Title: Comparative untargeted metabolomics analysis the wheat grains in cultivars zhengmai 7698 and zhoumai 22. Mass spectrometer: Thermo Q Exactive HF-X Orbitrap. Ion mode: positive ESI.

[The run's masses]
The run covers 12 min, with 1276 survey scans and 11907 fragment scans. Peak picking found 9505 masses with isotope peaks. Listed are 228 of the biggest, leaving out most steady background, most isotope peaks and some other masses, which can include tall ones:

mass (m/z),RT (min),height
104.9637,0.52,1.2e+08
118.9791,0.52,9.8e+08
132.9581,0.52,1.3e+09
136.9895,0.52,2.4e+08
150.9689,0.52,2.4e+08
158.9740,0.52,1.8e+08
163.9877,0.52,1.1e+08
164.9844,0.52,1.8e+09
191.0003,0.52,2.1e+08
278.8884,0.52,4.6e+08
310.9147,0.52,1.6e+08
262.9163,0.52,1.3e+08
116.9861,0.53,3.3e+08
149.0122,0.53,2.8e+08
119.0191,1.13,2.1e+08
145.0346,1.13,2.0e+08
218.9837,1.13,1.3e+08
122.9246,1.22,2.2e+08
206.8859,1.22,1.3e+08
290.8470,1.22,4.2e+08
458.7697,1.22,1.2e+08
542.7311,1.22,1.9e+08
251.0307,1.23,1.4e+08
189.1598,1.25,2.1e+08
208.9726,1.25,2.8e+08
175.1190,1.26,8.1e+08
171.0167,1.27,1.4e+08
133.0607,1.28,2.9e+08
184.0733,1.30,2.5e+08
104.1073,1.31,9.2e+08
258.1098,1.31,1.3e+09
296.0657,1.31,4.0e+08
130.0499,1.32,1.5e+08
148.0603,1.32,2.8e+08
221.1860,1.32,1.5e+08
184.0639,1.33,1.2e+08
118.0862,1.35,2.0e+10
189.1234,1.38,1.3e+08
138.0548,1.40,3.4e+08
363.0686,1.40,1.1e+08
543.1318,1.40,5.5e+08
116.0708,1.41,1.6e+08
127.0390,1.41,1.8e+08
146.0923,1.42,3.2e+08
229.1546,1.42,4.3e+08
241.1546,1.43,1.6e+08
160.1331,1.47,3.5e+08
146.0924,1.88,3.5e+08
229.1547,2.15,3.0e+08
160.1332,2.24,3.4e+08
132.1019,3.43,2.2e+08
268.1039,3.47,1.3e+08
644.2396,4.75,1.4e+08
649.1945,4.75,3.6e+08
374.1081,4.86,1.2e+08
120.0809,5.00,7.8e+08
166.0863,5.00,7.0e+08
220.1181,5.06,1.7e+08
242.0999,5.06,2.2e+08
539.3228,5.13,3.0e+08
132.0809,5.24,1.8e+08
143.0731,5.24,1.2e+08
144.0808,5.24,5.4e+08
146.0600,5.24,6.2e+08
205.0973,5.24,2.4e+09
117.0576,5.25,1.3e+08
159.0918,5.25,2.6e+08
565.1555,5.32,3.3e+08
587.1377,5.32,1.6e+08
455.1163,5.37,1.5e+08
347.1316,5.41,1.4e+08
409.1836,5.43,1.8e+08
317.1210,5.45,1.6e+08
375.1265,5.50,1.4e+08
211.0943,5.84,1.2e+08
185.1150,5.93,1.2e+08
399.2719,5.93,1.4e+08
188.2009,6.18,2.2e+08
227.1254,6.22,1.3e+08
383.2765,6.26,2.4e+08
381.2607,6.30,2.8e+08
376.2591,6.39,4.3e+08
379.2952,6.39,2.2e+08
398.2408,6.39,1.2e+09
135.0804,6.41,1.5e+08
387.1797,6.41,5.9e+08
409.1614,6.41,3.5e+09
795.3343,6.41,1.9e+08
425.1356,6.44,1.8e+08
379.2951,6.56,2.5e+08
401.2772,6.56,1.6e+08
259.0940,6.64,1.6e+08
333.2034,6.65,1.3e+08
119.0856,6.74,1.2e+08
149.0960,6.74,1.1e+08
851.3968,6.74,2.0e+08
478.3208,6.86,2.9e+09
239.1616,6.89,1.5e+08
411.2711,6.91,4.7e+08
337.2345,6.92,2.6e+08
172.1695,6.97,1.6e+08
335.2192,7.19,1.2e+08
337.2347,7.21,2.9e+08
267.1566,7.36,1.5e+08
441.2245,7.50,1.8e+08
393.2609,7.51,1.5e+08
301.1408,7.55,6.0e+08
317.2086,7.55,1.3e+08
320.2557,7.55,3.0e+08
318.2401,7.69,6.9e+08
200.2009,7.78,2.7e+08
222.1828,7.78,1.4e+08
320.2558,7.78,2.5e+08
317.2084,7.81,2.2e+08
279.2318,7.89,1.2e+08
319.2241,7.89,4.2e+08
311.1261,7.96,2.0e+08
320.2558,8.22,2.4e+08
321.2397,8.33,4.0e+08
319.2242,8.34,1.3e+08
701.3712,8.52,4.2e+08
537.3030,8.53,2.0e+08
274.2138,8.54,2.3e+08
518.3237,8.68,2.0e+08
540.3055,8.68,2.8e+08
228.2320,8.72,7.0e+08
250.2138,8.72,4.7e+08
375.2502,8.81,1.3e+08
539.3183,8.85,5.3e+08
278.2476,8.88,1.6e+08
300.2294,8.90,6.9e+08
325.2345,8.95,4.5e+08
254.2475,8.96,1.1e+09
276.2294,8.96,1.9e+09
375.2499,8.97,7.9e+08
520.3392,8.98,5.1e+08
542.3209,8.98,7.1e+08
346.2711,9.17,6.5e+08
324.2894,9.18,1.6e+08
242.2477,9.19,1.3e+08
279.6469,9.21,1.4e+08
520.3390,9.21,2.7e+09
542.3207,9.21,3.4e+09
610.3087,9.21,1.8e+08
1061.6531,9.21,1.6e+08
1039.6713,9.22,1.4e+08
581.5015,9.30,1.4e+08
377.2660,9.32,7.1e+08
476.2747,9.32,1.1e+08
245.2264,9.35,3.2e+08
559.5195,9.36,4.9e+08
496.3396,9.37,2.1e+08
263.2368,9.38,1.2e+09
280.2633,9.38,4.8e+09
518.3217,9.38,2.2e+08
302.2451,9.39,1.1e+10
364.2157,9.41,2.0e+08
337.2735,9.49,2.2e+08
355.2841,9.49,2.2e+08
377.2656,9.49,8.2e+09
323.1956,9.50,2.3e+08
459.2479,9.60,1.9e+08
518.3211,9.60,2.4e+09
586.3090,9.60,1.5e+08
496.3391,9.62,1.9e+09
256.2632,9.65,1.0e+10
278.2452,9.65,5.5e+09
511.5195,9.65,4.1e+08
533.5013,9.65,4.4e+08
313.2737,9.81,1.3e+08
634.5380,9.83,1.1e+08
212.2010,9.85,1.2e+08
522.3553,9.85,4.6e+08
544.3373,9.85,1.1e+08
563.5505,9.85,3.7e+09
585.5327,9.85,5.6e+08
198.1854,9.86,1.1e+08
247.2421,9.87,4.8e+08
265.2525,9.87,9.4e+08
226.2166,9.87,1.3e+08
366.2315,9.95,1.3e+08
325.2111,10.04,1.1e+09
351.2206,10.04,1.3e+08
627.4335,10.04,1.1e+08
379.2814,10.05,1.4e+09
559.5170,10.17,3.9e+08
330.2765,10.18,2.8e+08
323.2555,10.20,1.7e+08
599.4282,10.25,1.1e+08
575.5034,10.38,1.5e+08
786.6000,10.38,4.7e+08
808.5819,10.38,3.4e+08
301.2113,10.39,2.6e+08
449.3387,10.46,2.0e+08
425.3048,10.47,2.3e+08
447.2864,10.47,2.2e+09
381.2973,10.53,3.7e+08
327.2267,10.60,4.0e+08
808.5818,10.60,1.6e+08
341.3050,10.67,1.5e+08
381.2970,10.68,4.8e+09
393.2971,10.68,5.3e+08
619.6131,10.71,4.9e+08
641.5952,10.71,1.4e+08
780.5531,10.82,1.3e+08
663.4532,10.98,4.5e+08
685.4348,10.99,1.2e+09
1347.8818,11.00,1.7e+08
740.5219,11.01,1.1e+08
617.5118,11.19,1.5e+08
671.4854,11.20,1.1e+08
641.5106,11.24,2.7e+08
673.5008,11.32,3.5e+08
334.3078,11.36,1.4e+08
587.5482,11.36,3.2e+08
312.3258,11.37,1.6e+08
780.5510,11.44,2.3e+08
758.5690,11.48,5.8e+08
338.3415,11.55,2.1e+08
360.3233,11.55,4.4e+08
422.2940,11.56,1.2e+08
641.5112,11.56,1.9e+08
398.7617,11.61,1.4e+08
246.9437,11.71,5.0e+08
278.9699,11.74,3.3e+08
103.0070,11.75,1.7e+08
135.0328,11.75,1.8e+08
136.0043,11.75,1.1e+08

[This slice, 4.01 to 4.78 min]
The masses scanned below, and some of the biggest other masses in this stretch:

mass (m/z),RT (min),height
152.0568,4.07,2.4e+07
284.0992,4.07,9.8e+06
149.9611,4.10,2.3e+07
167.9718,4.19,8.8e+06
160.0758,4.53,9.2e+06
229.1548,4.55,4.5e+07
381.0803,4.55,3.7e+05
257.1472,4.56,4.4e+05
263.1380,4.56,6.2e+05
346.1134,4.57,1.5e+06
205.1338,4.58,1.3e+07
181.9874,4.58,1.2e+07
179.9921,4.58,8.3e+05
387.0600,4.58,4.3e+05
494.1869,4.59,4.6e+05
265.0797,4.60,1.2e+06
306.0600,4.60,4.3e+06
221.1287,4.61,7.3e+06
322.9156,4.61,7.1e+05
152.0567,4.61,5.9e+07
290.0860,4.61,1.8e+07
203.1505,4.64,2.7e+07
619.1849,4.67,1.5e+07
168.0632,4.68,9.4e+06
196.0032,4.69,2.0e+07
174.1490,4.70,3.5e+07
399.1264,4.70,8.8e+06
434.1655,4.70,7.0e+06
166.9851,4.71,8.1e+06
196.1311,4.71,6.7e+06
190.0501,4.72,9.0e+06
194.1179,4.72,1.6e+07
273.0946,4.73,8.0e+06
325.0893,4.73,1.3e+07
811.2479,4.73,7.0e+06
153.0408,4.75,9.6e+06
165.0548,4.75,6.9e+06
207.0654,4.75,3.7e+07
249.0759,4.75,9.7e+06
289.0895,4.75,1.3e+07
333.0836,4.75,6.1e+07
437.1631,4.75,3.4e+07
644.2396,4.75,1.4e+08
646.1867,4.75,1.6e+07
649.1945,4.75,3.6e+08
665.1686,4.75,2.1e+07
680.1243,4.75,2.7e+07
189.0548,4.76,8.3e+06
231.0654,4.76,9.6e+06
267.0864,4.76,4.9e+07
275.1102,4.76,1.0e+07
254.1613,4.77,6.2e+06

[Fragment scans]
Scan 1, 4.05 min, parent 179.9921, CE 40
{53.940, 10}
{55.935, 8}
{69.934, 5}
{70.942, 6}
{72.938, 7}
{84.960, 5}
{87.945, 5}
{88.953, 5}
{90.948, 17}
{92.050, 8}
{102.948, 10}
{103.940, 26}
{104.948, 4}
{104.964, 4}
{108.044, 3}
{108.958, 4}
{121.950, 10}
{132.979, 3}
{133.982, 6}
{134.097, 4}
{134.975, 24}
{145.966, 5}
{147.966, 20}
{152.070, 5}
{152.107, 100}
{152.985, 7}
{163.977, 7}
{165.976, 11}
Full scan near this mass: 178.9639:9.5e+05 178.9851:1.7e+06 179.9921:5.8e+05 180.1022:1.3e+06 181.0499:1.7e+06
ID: Reads as inorganic or metal-containing ion. The spectrum may be mixed.

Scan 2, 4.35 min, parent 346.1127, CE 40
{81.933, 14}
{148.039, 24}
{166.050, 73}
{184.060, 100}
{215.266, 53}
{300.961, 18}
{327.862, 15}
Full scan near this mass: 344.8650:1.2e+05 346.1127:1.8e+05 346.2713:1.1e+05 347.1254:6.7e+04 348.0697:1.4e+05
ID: Likely formula C14H19NO9 ([M+H]+, ion C14H20NO9+).

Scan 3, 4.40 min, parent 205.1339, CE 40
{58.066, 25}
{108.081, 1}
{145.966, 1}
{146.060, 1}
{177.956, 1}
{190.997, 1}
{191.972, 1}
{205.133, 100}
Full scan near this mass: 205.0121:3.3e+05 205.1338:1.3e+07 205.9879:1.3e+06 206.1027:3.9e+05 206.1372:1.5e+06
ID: Likely formula C12H16N2O ([M+H]+, ion C12H17N2O+).
Possible structures for C12H16N2O [M+H]+ (probability): N-Methylcytisine, CN1CC2CC(C1)c1cccc(=O)n1C2 (0.49); something else (0.51)

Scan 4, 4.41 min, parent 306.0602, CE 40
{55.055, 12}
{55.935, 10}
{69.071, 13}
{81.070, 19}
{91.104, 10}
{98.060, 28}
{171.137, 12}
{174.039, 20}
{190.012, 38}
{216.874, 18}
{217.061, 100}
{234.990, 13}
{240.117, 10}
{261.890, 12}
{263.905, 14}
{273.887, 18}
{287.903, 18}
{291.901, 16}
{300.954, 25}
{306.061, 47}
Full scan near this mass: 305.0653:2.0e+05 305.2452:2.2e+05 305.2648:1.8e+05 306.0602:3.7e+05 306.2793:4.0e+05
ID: Tentatively Adenosine, Nc1ncnc2c1ncn2C1OC(CO)C(O)C1O or a related isomer (C10H13N5O4, [M+K]+). Another ion of the same compound would help confirm this. The spectrum may be mixed.

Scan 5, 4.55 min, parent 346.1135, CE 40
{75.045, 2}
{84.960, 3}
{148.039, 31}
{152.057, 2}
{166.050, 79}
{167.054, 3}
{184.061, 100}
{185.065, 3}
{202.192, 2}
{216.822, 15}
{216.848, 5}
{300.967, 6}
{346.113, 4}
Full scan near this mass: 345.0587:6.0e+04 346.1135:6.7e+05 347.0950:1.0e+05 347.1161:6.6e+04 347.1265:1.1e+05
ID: Likely formula C14H19NO9 ([M+H]+, ion C14H20NO9+).

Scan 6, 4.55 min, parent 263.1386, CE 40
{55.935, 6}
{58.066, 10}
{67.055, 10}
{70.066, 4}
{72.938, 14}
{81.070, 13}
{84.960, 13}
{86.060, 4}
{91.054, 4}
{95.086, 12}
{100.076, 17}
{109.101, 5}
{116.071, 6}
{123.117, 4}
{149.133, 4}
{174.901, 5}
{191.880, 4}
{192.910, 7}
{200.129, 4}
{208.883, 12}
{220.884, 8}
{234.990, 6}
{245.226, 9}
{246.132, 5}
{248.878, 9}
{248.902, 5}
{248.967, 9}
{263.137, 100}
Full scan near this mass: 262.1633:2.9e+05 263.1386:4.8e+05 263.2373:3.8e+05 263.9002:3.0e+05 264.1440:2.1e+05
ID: By mass alone: 100.076 C5H10NO+, 95.086 C7H11+, 81.070 C6H9+, 67.055 C5H7+, 58.066 C3H8N+. No confident formula. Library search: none. The spectrum may be mixed.

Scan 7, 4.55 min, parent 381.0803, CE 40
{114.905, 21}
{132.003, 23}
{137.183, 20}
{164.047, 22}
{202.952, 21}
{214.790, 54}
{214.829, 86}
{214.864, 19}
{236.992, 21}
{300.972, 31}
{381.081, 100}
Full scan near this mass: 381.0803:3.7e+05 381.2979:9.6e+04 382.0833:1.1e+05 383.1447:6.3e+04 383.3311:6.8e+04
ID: Reads as inorganic or metal-containing ion.

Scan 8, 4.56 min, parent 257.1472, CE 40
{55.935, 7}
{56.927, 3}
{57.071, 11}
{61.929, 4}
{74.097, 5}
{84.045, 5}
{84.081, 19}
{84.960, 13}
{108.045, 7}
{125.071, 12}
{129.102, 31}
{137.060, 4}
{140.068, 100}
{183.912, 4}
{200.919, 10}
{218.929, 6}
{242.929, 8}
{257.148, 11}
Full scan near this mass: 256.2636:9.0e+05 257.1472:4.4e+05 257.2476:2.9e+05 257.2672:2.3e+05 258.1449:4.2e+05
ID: By mass alone: 84.081 C5H10N+, 57.071 C4H9+. No confident formula. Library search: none. The spectrum may be mixed.

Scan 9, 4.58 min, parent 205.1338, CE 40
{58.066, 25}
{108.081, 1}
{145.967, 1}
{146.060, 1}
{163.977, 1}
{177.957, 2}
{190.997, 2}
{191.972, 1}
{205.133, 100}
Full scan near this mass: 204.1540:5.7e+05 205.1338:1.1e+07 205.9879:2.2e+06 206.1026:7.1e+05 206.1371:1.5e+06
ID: Likely formula C12H16N2O ([M+H]+, ion C12H17N2O+).
Possible structures for C12H16N2O [M+H]+ (probability): N-Methylcytisine, CN1CC2CC(C1)c1cccc(=O)n1C2 (0.49); something else (0.51)

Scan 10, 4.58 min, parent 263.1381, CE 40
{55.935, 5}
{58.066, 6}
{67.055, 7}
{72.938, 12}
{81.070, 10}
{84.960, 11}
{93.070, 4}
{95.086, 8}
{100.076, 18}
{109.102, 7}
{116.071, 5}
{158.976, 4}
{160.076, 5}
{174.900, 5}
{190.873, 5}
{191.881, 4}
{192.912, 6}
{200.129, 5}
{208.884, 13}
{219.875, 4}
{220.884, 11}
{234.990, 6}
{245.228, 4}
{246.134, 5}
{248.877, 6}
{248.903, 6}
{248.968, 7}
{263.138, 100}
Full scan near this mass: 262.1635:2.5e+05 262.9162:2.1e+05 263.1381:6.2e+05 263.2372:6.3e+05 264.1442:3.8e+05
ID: By mass alone: 109.102 C8H13+, 100.076 C5H10NO+, 95.086 C7H11+, 81.070 C6H9+, 67.055 C5H7+. No confident formula. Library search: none. The spectrum may be mixed.

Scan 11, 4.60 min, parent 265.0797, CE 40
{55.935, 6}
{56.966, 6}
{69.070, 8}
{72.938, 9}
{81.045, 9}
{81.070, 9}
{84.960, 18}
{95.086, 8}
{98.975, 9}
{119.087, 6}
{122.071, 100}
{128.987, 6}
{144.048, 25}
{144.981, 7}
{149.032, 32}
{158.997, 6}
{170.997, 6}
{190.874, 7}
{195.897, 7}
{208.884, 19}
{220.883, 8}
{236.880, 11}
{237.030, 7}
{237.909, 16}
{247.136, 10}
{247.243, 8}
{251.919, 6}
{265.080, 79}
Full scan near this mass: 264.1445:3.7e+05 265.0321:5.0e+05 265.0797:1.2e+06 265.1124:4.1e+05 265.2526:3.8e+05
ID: Likely Thymidine, Cc1cn(C2CC(O)C(CO)O2)c(=O)[nH]c1=O (C10H14N2O5, [M+Na]+). Class: Pyrimidine nucleosides. A better scan would help confirm this. The spectrum may be mixed.
Possible structures for C10H14N2O5 [M+Na]+ (probability): Thymidine, Cc1cn(C2CC(O)C(CO)O2)c(=O)[nH]c1=O (0.72); something else (0.28)

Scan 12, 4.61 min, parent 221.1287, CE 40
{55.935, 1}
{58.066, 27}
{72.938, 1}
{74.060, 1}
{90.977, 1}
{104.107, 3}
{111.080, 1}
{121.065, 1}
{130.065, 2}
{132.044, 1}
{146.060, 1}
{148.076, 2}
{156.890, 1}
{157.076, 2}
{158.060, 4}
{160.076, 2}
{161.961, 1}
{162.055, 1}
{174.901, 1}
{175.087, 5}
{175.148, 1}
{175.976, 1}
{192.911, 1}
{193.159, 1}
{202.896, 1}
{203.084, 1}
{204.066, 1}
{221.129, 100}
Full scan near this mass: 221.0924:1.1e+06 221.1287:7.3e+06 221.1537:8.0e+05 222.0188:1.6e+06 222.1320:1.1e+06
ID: Losses from the precursor: C2H6O to 175.087. Likely formula C12H16N2O2 ([M+H]+, ion C12H17N2O2+).
Possible structures for C12H16N2O2 [M+H]+ (probability): O=c1cccc2n1CC1CC2CN(CO)C1 (0.46); C[N+]1([O-])CC2CC(C1)c1cccc(=O)n1C2 (0.03); something else (0.51)

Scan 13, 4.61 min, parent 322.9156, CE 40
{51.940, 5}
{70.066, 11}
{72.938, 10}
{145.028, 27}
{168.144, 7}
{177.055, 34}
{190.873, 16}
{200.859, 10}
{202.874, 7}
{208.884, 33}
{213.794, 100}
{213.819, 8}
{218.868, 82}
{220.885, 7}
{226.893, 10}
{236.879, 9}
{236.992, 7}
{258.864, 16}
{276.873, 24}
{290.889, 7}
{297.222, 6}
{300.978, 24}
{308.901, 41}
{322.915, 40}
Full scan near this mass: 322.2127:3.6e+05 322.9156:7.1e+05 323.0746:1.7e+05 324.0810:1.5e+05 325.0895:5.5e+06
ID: Reads as inorganic or metal-containing ion.

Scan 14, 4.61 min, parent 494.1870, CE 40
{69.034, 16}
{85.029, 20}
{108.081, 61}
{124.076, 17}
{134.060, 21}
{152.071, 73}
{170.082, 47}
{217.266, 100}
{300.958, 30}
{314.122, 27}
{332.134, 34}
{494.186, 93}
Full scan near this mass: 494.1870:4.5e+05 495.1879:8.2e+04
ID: Losses from the precursor: C6H10O5 to 332.134, C12H20O10 to 170.082. Likely formula C20H31NO13 ([M+H]+, ion C20H32NO13+). Class: Pyridines and derivatives.
Possible structures for C20H31NO13 [M+H]+ (probability): Cc1ncc(COC2OC(CO)C(OC3OC(CO)C(O)C(O)C3O)C(O)C2O)c(CO)c1O (0.09); Cc1ncc(COC2(COC3(CO)OC(CO)C(O)C3O)OC(CO)C(O)C2O)c(CO)c1O (0.06); Cc1ncc(CO)c(COC2OC(COC3OC(CO)C(O)C(O)C3O)C(O)C(O)C2O)c1O (0.05); Cc1ncc(COC2OC(CO)C(O)C(O)C2O)c(COC2OC(CO)C(O)C(O)C2O)c1O (in silico) (0.05); something else (0.75)

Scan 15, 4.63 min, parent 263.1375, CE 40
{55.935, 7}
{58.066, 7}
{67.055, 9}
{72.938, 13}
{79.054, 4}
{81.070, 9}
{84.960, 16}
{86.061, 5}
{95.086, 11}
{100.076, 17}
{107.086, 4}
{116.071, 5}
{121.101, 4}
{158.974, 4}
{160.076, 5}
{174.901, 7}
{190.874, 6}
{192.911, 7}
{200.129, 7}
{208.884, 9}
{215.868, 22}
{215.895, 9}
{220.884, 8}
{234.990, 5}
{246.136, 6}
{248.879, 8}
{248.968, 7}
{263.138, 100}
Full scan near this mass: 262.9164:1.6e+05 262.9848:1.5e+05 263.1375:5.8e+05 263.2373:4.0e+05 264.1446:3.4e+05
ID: By mass alone: 100.076 C5H10NO+, 95.086 C7H11+, 81.070 C6H9+, 67.055 C5H7+, 58.066 C3H8N+. No confident formula. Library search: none. The spectrum may be mixed.

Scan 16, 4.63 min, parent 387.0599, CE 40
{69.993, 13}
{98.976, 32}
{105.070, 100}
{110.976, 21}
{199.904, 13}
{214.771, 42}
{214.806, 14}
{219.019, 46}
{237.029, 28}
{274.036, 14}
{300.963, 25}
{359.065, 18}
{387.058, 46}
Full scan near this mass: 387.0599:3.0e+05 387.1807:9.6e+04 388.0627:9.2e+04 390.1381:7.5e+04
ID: Losses from the precursor: CO to 359.065. By mass alone: 105.070 C8H9+. No confident formula. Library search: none.

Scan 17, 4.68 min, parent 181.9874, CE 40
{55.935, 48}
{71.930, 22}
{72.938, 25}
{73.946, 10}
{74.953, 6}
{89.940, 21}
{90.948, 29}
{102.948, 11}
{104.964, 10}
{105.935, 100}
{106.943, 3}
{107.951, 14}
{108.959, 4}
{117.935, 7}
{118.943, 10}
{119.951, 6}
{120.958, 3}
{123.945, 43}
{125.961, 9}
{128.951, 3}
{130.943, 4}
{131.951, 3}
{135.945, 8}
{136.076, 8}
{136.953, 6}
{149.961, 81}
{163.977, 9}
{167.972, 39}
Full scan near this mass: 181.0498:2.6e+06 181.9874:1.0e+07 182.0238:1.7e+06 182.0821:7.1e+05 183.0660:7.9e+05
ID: Reads as inorganic or metal-containing ion.

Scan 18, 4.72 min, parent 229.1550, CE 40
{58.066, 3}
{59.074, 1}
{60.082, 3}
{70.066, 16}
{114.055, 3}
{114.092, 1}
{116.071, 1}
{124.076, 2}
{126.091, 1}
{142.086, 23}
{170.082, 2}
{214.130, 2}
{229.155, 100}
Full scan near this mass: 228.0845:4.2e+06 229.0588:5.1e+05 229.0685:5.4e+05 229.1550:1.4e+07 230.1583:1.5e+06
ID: Likely Tmap, CC(C(=O)N1CCCC1C(=O)[O-])[N+](C)(C)C (C11H21N2O3, [M]+). Class: Carboxylic acids and derivatives.
Possible structures for C11H20N2O3 [M]+ (probability): Tmap, CC(C(=O)N1CCCC1C(=O)[O-])[N+](C)(C)C (0.70); something else (0.30)

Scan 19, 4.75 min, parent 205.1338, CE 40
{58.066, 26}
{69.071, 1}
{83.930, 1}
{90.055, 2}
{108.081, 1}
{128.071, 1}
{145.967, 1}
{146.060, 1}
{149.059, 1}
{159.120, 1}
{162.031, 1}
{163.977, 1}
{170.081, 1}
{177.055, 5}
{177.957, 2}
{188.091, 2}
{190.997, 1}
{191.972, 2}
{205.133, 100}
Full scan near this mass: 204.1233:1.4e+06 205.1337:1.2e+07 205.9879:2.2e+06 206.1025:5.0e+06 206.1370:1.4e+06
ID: Ion formula probably C12H17N2O+. The call may need more than this one scan.
Possible structures for C12H16N2O [M+H]+ (probability): N-Methylcytisine, CN1CC2CC(C1)c1cccc(=O)n1C2 (0.36); something else (0.64)

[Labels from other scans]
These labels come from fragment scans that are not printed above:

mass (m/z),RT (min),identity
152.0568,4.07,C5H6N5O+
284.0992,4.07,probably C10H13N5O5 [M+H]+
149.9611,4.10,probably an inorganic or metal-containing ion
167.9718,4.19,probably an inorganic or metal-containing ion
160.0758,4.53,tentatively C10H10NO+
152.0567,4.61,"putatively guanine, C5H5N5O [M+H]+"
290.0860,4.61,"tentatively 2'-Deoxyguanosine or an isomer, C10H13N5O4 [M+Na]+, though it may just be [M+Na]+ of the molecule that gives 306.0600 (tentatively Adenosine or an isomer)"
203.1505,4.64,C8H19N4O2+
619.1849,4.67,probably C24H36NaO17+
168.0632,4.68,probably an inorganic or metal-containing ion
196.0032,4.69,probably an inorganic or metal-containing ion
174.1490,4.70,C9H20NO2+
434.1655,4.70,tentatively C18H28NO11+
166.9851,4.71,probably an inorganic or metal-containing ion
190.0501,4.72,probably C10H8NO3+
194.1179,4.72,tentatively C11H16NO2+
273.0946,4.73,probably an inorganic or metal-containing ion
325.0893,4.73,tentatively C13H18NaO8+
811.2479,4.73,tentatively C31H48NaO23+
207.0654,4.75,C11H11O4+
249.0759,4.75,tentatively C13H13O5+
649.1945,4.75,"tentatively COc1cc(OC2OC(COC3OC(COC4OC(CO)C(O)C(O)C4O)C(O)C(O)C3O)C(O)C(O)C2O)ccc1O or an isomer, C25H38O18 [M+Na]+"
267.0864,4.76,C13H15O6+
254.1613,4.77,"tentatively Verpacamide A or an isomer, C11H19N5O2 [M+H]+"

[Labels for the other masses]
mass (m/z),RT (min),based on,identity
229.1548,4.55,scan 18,"likely Tmap, C11H21N2O3 [M]+"
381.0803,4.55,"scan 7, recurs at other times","probably an inorganic or metal-containing ion (perhaps background, or a peak's tail)"
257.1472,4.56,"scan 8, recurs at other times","unlabelled (perhaps background, or a peak's tail)"
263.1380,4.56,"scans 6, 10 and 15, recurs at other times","unlabelled (perhaps background, or a peak's tail)"
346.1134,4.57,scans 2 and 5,probably C14H19NO9 [M+H]+
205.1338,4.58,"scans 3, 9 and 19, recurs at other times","probably C12H16N2O [M+H]+ (perhaps background, or a peak's tail)"
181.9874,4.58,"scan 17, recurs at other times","probably an inorganic or metal-containing ion (perhaps background, or a peak's tail)"
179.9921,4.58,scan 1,probably an inorganic or metal-containing ion
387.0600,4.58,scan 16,unlabelled
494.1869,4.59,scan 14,probably C20H31NO13 [M+H]+
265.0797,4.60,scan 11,"likely Thymidine, C10H14N2O5 [M+Na]+ (the spectrum may be mixed)"
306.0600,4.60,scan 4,"tentatively Adenosine or an isomer, C10H13N5O4 [M+K]+ (the spectrum may be mixed)"
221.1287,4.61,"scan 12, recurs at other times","probably C12H16N2O2 [M+H]+ (perhaps background, or a peak's tail)"
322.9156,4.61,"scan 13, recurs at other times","probably an inorganic or metal-containing ion (perhaps background, or a peak's tail)"
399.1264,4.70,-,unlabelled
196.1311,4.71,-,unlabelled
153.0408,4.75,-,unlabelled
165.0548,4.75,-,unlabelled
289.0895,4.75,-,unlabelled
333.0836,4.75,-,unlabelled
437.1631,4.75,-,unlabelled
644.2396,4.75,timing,probably [M+NH4]+ of the molecule that gives 649.1945 (C25H38O18)
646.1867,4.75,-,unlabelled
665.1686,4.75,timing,probably [M+K]+ of the molecule that gives 649.1945 (C25H38O18)
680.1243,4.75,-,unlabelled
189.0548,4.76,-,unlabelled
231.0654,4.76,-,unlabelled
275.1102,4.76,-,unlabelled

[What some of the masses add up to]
- At 4.75 min, 3 masses probably come from one molecule, tentatively COc1cc(OC2OC(COC3OC(COC4OC(CO)C(O)C(O)C4O)C(O)C(O)C3O)C(O)C(O)C2O)ccc1O or an isomer (C25H38O18): 649.1945 [M+Na]+, 644.2396 [M+NH4]+ and 665.1686 [M+K]+.